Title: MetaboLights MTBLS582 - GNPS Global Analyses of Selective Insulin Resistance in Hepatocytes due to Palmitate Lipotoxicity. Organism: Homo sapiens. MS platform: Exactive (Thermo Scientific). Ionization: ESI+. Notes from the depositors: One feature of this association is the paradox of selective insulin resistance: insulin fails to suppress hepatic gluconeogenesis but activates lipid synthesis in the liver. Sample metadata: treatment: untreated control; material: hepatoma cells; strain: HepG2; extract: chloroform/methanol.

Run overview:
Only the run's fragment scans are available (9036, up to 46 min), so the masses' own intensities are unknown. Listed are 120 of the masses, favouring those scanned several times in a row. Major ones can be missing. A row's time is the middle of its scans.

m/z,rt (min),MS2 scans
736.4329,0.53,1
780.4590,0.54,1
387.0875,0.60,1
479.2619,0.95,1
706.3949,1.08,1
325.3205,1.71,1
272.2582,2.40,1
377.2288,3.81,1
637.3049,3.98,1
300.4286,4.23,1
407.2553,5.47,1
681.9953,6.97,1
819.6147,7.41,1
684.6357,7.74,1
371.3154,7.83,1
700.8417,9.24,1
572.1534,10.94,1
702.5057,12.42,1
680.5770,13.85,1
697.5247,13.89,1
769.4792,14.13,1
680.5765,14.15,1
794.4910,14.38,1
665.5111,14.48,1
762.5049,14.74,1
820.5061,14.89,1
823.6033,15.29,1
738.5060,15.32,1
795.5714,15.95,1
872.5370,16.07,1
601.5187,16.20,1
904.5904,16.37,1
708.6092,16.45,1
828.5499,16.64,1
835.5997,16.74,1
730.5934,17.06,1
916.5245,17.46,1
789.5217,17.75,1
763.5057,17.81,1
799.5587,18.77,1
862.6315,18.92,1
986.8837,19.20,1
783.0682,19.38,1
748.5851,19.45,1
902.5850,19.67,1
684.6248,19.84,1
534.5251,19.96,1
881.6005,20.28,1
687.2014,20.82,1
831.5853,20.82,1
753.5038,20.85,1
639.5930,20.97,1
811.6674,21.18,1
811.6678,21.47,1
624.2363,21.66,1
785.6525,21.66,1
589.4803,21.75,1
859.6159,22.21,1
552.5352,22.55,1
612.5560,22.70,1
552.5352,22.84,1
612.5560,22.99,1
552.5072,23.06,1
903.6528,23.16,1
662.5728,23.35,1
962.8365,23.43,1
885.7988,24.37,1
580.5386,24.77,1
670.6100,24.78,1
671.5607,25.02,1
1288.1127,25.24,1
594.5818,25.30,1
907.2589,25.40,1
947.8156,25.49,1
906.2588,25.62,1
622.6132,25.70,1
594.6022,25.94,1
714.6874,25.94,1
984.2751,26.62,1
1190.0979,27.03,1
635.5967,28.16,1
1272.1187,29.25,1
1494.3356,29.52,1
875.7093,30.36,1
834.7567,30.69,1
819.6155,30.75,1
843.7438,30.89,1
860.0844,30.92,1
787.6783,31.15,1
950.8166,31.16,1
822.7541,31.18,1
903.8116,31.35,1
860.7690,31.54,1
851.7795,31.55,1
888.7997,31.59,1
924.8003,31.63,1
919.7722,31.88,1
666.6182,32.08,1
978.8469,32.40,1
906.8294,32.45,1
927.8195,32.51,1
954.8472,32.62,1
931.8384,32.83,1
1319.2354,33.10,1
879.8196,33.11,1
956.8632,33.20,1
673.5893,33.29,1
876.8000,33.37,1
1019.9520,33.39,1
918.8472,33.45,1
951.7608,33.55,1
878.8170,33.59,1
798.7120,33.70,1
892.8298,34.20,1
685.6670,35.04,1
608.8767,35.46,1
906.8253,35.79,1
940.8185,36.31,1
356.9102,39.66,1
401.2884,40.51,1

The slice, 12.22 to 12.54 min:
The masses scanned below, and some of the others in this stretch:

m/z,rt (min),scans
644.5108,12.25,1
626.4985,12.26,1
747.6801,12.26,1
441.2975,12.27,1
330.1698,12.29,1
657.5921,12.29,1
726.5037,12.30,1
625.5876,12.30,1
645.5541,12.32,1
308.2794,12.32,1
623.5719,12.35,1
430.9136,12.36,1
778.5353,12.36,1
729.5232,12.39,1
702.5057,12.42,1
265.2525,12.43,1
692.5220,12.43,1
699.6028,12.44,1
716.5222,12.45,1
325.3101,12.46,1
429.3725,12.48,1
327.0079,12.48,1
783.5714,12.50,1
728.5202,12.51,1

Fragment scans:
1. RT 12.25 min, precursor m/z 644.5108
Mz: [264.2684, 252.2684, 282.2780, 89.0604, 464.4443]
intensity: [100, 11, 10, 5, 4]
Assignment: hexosylceramide; HexCer 18:1;O2/12:0; C36H69NO8; [M+H]+. Double-bond positions are not determined.

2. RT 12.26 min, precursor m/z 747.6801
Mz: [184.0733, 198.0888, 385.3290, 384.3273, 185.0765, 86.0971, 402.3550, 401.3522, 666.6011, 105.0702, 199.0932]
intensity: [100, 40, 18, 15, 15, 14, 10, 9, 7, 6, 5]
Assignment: Fragments with one fitting formula: 105.0702 C8H9+, 86.0971 C5H12N+.

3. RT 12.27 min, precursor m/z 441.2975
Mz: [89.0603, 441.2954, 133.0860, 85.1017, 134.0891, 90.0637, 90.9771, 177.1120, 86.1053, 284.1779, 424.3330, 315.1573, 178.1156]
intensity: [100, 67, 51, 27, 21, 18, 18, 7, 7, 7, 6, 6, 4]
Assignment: Fragments with one fitting formula: 133.0860 C6H13O3+, 89.0603 C4H9O2+, 85.1017 C6H13+. Tentative formulas, best first: C21H46O7P+ 0.37.

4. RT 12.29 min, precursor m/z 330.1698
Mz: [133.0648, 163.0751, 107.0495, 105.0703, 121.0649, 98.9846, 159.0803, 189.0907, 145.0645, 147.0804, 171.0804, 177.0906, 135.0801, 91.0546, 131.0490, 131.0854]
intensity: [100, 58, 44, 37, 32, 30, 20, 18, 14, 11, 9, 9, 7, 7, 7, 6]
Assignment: [M+NH4]+ of C19H20O4; a weak lead is c1cc(OCC2CO2)ccc1Cc1ccc(OCC2CO2)cc1 or something close to it. (p = 0.57). Class: Benzene and substituted derivatives.
Assigned peaks:
  m/z 91.0546 C7H7+
  m/z 105.0703 C8H9+
  m/z 107.0495 C7H7O+
  m/z 121.0649 C8H9O+
  m/z 131.0490 C9H7O+
  m/z 131.0854 C10H11+
  m/z 133.0648 C9H9O+
  m/z 135.0801 C9H11O+
  m/z 145.0645 C10H9O+
  m/z 147.0804 C10H11O+
  m/z 159.0803 C11H11O+
  m/z 163.0751 C10H11O2+
  m/z 171.0804 C12H11O+
Chance of each structure for C19H20O4 [M+NH4]+:
  c1cc(OCC2CO2)ccc1Cc1ccc(OCC2CO2)cc1 0.15
  c1ccc(OCC2CO2)c(Cc2ccccc2OCC2CO2)c1 0.12
  c1ccc(OCC2CO2)c(Cc2ccc(OCC3CO3)cc2)c1 0.07
  something else 0.66

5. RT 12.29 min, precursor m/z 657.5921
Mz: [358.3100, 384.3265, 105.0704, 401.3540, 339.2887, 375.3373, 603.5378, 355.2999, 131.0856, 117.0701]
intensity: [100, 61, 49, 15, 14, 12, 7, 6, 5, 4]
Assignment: Tentative composition C42H77N2O3+. (p = 0.65).
Assigned peaks:
  m/z 105.0704 C8H9+
  m/z 117.0701 C9H9+
  m/z 131.0856 C10H11+
  m/z 355.2999 C25H39O+
  m/z 375.3373 C24H43N2O+
  m/z 384.3265 C26H42NO+
  m/z 401.3540 C26H45N2O+

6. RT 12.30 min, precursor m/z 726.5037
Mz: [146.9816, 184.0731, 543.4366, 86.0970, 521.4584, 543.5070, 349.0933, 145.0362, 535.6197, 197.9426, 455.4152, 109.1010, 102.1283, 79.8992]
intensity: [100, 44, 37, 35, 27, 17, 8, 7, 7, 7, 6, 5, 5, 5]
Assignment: Probably PC 30:1, C38H74NO8P, as [M+Na]+. (p = 0.75).
Assigned peaks:
  m/z 86.0970 C5H12N+
  m/z 102.1283 C6H16N+
  m/z 109.1010 C8H13+
  m/z 146.9816 C2H5NaO4P+
  m/z 521.4584 C33H61O4+

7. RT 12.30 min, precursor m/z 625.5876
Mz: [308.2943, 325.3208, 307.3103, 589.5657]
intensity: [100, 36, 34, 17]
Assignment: Tentative composition C38H77N2O4+. This ion alone may not settle the call.

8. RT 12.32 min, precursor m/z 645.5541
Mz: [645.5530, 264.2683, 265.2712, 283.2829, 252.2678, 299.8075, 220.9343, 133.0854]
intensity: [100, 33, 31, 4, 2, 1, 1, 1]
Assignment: The ion is C38H74N2NaO4+. This ion alone may not settle the call.

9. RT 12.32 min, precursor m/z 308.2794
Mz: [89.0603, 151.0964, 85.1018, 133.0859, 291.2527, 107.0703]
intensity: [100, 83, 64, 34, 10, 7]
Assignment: [M+NH4]+ of C16H34O4; a weak lead is 2-[2-(2-decoxyethoxy)ethoxy]ethanol, CCCCCCCCCCOCCOCCOCCO or something close to it. (p = 0.52). Class: Organooxygen compounds.
Assigned peaks:
  m/z 85.1018 C6H13+
  m/z 107.0703 C4H11O3+
  m/z 151.0964 C6H15O4+
Chance of each structure for C16H34O4 [M+NH4]+:
  2-[2-(2-decoxyethoxy)ethoxy]ethanol, CCCCCCCCCCOCCOCCOCCO 0.44
  2-[2-[2-(8-methylnonoxy)ethoxy]ethoxy]ethanol, CC(C)CCCCCCCOCCOCCOCCO 0.11
  something else 0.45

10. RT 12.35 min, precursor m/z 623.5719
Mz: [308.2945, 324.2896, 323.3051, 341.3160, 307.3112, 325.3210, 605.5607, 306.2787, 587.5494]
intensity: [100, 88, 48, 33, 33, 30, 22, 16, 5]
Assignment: Ion C38H75N2O4+, likely [M+H]+ of C38H74N2O4; structure open.

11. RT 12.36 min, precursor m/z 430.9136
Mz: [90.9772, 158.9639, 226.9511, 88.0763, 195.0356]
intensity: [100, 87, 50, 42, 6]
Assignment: Reads as salt cluster ion. (p = 0.84)

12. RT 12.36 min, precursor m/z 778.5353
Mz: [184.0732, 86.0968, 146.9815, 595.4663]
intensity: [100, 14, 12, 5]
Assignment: Ion C44H77NO8P+, likely [M+H]+ of C44H76NO8P; structure open. (p = 0.96). Class: Glycerophospholipids.
Assigned peaks:
  m/z 86.0968 C5H12N+
  m/z 184.0732 C5H15NO4P+

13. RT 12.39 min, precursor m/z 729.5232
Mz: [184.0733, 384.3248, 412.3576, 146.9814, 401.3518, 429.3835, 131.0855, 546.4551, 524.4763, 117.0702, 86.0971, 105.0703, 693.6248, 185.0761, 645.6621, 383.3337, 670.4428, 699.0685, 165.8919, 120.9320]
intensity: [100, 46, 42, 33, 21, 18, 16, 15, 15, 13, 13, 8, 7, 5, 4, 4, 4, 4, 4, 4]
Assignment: Tentative composition C38H76NNaO8P+. (p = 0.81) Class: Glycerophospholipids. The selected precursor is its M+1 isotope peak.

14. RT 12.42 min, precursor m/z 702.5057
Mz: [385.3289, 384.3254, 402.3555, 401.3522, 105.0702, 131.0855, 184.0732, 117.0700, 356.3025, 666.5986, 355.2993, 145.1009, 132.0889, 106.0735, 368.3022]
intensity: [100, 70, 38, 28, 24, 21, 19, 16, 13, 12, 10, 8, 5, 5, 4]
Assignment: Fragments with one fitting formula: 131.0855 C10H11+, 117.0700 C9H9+, 105.0702 C8H9+.

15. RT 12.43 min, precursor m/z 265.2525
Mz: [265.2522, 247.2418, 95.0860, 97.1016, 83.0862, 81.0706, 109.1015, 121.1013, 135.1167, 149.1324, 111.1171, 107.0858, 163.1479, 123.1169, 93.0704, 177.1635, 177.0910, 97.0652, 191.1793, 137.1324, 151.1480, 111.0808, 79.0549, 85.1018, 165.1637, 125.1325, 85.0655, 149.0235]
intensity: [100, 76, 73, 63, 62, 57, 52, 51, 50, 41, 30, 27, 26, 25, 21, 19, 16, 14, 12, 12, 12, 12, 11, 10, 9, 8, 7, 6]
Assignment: The ion is C18H33O+. (p = 1.00). Class: Fatty Acyls.
Assigned peaks:
  m/z 79.0549 C6H7+
  m/z 81.0706 C6H9+
  m/z 83.0862 C6H11+
  m/z 85.0655 C5H9O+
  m/z 85.1018 C6H13+
  m/z 93.0704 C7H9+
  m/z 95.0860 C7H11+
  m/z 97.0652 C6H9O+
  m/z 97.1016 C7H13+
  m/z 107.0858 C8H11+
  m/z 109.1015 C8H13+
  m/z 111.0808 C7H11O+
  m/z 111.1171 C8H15+
  m/z 121.1013 C9H13+
  m/z 123.1169 C9H15+
  m/z 125.1325 C9H17+
  m/z 135.1167 C10H15+
  m/z 137.1324 C10H17+
  m/z 149.1324 C11H17+
  m/z 151.1480 C11H19+
  m/z 163.1479 C12H19+
  m/z 165.1637 C12H21+
  m/z 177.1635 C13H21+
  m/z 191.1793 C14H23+
  m/z 265.2522 C18H33O+ (precursor)

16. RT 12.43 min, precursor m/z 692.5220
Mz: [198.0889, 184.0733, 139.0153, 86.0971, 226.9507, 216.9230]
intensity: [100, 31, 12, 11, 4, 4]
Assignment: The ion is C37H75NO8P+. (p = 1.00). Class: Glycerophospholipids.
Assigned peaks:
  m/z 86.0971 C5H12N+
  m/z 139.0153 C3H8O4P+
  m/z 184.0733 C5H15NO4P+
  m/z 198.0889 C6H17NO4P+

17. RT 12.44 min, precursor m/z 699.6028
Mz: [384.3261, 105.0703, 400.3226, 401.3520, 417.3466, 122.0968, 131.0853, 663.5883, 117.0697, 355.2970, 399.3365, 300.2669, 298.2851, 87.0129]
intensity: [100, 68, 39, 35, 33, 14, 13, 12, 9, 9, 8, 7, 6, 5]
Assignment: Tentative composition C44H79N2O4+. (p = 0.64).
Assigned peaks:
  m/z 105.0703 C8H9+
  m/z 117.0697 C9H9+
  m/z 122.0968 C8H12N+
  m/z 131.0853 C10H11+
  m/z 355.2970 C20H39N2O3+
  m/z 400.3226 C26H42NO2+
Chance of each structure for C44H78N2O4 [M+H]+:
  CCCCCCC(O)CC=CCCCCCCCC(=O)NCc1cccc(CNC(=O)CCCCCCCCCCC(O)CCCCCC)c1 (in silico) 0.15
  something else 0.85

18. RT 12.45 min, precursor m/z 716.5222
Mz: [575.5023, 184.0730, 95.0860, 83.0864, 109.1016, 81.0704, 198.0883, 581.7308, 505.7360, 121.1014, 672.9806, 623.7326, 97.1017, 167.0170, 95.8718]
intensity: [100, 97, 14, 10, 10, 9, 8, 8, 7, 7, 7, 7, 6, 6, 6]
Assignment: Tentative composition C39H75NO8P+. The call may need more than this one scan. (p = 0.78).
Assigned peaks:
  m/z 81.0704 C6H9+
  m/z 83.0864 C6H11+
  m/z 95.0860 C7H11+
  m/z 97.1017 C7H13+
  m/z 109.1016 C8H13+
  m/z 121.1014 C9H13+

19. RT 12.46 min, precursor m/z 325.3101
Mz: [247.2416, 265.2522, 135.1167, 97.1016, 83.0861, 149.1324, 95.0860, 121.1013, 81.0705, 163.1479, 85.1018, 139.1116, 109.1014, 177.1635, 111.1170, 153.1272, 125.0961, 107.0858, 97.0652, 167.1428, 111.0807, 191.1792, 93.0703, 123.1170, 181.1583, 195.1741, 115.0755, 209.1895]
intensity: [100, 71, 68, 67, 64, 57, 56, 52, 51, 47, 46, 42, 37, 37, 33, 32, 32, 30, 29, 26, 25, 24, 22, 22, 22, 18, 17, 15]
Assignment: The ion is C21H41O2+. (p = 1.00).
Assigned peaks:
  m/z 81.0705 C6H9+
  m/z 83.0861 C6H11+
  m/z 85.1018 C6H13+
  m/z 93.0703 C7H9+
  m/z 95.0860 C7H11+
  m/z 97.0652 C6H9O+
  m/z 97.1016 C7H13+
  m/z 107.0858 C8H11+
  m/z 109.1014 C8H13+
  m/z 111.0807 C7H11O+
  m/z 111.1170 C8H15+
  m/z 115.0755 C6H11O2+
  m/z 121.1013 C9H13+
  m/z 123.1170 C9H15+
  m/z 125.0961 C8H13O+
  m/z 135.1167 C10H15+
  m/z 139.1116 C9H15O+
  m/z 149.1324 C11H17+
  m/z 153.1272 C10H17O+
  m/z 163.1479 C12H19+
  m/z 167.1428 C11H19O+
  m/z 177.1635 C13H21+

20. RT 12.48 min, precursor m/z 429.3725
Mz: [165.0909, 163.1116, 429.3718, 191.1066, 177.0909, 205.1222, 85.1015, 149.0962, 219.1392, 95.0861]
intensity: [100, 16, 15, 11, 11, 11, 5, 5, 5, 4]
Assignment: The ion is C29H49O2+. (p = 0.98). Class: Prenol lipids.
Assigned peaks:
  m/z 85.1015 C6H13+
  m/z 95.0861 C7H11+
  m/z 149.0962 C10H13O+
  m/z 163.1116 C11H15O+
  m/z 165.0909 C10H13O2+
  m/z 177.0909 C11H13O2+
  m/z 191.1066 C12H15O2+
  m/z 205.1222 C13H17O2+
  m/z 219.1392 C14H19O2+
  m/z 429.3718 C29H49O2+ (precursor)
Chance of each structure for C29H48O2 [M+H]+:
  Cc1c(C)c2c(c(C)c1O)CCC(C)(C=CCC(C)CCCC(C)CCCC(C)C)O2 0.26
  something else 0.74

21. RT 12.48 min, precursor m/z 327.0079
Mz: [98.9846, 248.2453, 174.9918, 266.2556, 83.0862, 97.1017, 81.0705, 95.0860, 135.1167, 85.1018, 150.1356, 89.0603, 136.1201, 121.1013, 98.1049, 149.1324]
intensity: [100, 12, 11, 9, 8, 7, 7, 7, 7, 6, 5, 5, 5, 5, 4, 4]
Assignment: Ion C9H19Cl3O4P+, likely [M+H]+ of C9H18Cl3O4P; structure open.

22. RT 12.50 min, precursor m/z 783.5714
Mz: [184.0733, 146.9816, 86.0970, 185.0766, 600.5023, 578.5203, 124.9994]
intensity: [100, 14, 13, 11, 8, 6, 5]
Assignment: Tentative composition C42H82NNaO8P+. The selected precursor is its M+1 isotope peak. (p = 0.74)

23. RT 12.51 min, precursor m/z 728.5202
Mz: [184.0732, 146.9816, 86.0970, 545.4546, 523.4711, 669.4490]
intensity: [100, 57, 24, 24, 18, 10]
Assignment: Tentative composition C38H76NNaO8P+. (p = 0.87). Class: Glycerophospholipids.
Assigned peaks:
  m/z 86.0970 C5H12N+
  m/z 146.9816 C2H5NaO4P+
  m/z 523.4711 C31H64NaO4+
  m/z 545.4546 C33H62NaO4+
  m/z 669.4490 C35H67NaO8P+

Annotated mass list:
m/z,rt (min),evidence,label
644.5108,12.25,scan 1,"HexCer 18:1;O2/12:0, C36H69NO8 [M+H]+"
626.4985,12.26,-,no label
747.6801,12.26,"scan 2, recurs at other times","no label (perhaps background, or a peak's tail)"
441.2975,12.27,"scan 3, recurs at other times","no label (perhaps background, or a peak's tail)"
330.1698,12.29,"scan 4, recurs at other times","tentatively c1cc(OCC2CO2)ccc1Cc1ccc(OCC2CO2)cc1 or an isomer, C19H20O4 [M+NH4]+, usually a lab contaminant (perhaps background, or a peak's tail)"
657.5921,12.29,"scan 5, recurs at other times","tentatively C42H77N2O3+ (perhaps background, or a peak's tail)"
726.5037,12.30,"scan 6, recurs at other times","likely PC 30:1, C38H74NO8P [M+Na]+ (perhaps background, or a peak's tail)"
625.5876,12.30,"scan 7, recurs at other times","tentatively C38H77N2O4+ (perhaps background, or a peak's tail)"
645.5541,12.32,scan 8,probably C38H74N2NaO4+
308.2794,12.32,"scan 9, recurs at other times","tentatively 2-[2-(2-decoxyethoxy)ethoxy]ethanol or an isomer, C16H34O4 [M+NH4]+, usually a lab contaminant (perhaps background, or a peak's tail)"
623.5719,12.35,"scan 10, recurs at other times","probably C38H74N2O4 [M+H]+ (perhaps background, or a peak's tail)"
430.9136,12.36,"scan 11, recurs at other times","probably a salt cluster ion (perhaps background, or a peak's tail)"
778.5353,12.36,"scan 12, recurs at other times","probably C44H76NO8P [M+H]+ (perhaps background, or a peak's tail)"
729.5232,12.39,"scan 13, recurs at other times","perhaps an isotope peak of C38H76NNaO8P+ (perhaps background, or a peak's tail)"
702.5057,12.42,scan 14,no label
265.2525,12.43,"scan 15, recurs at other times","C18H33O+ (perhaps background, or a peak's tail)"
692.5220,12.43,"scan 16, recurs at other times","C37H75NO8P+ (perhaps background, or a peak's tail)"
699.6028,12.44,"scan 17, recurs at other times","tentatively C44H79N2O4+ (perhaps background, or a peak's tail)"
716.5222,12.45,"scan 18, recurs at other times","tentatively C39H75NO8P+ (perhaps background, or a peak's tail)"
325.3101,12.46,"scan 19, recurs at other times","C21H41O2+ (perhaps background, or a peak's tail)"
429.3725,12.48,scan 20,C29H49O2+
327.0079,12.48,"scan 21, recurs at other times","probably C9H18Cl3O4P [M+H]+ (perhaps background, or a peak's tail)"
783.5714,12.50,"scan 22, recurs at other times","perhaps an isotope peak of C42H82NNaO8P+ (perhaps background, or a peak's tail)"
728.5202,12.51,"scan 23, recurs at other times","tentatively C38H76NNaO8P+ (perhaps background, or a peak's tail)"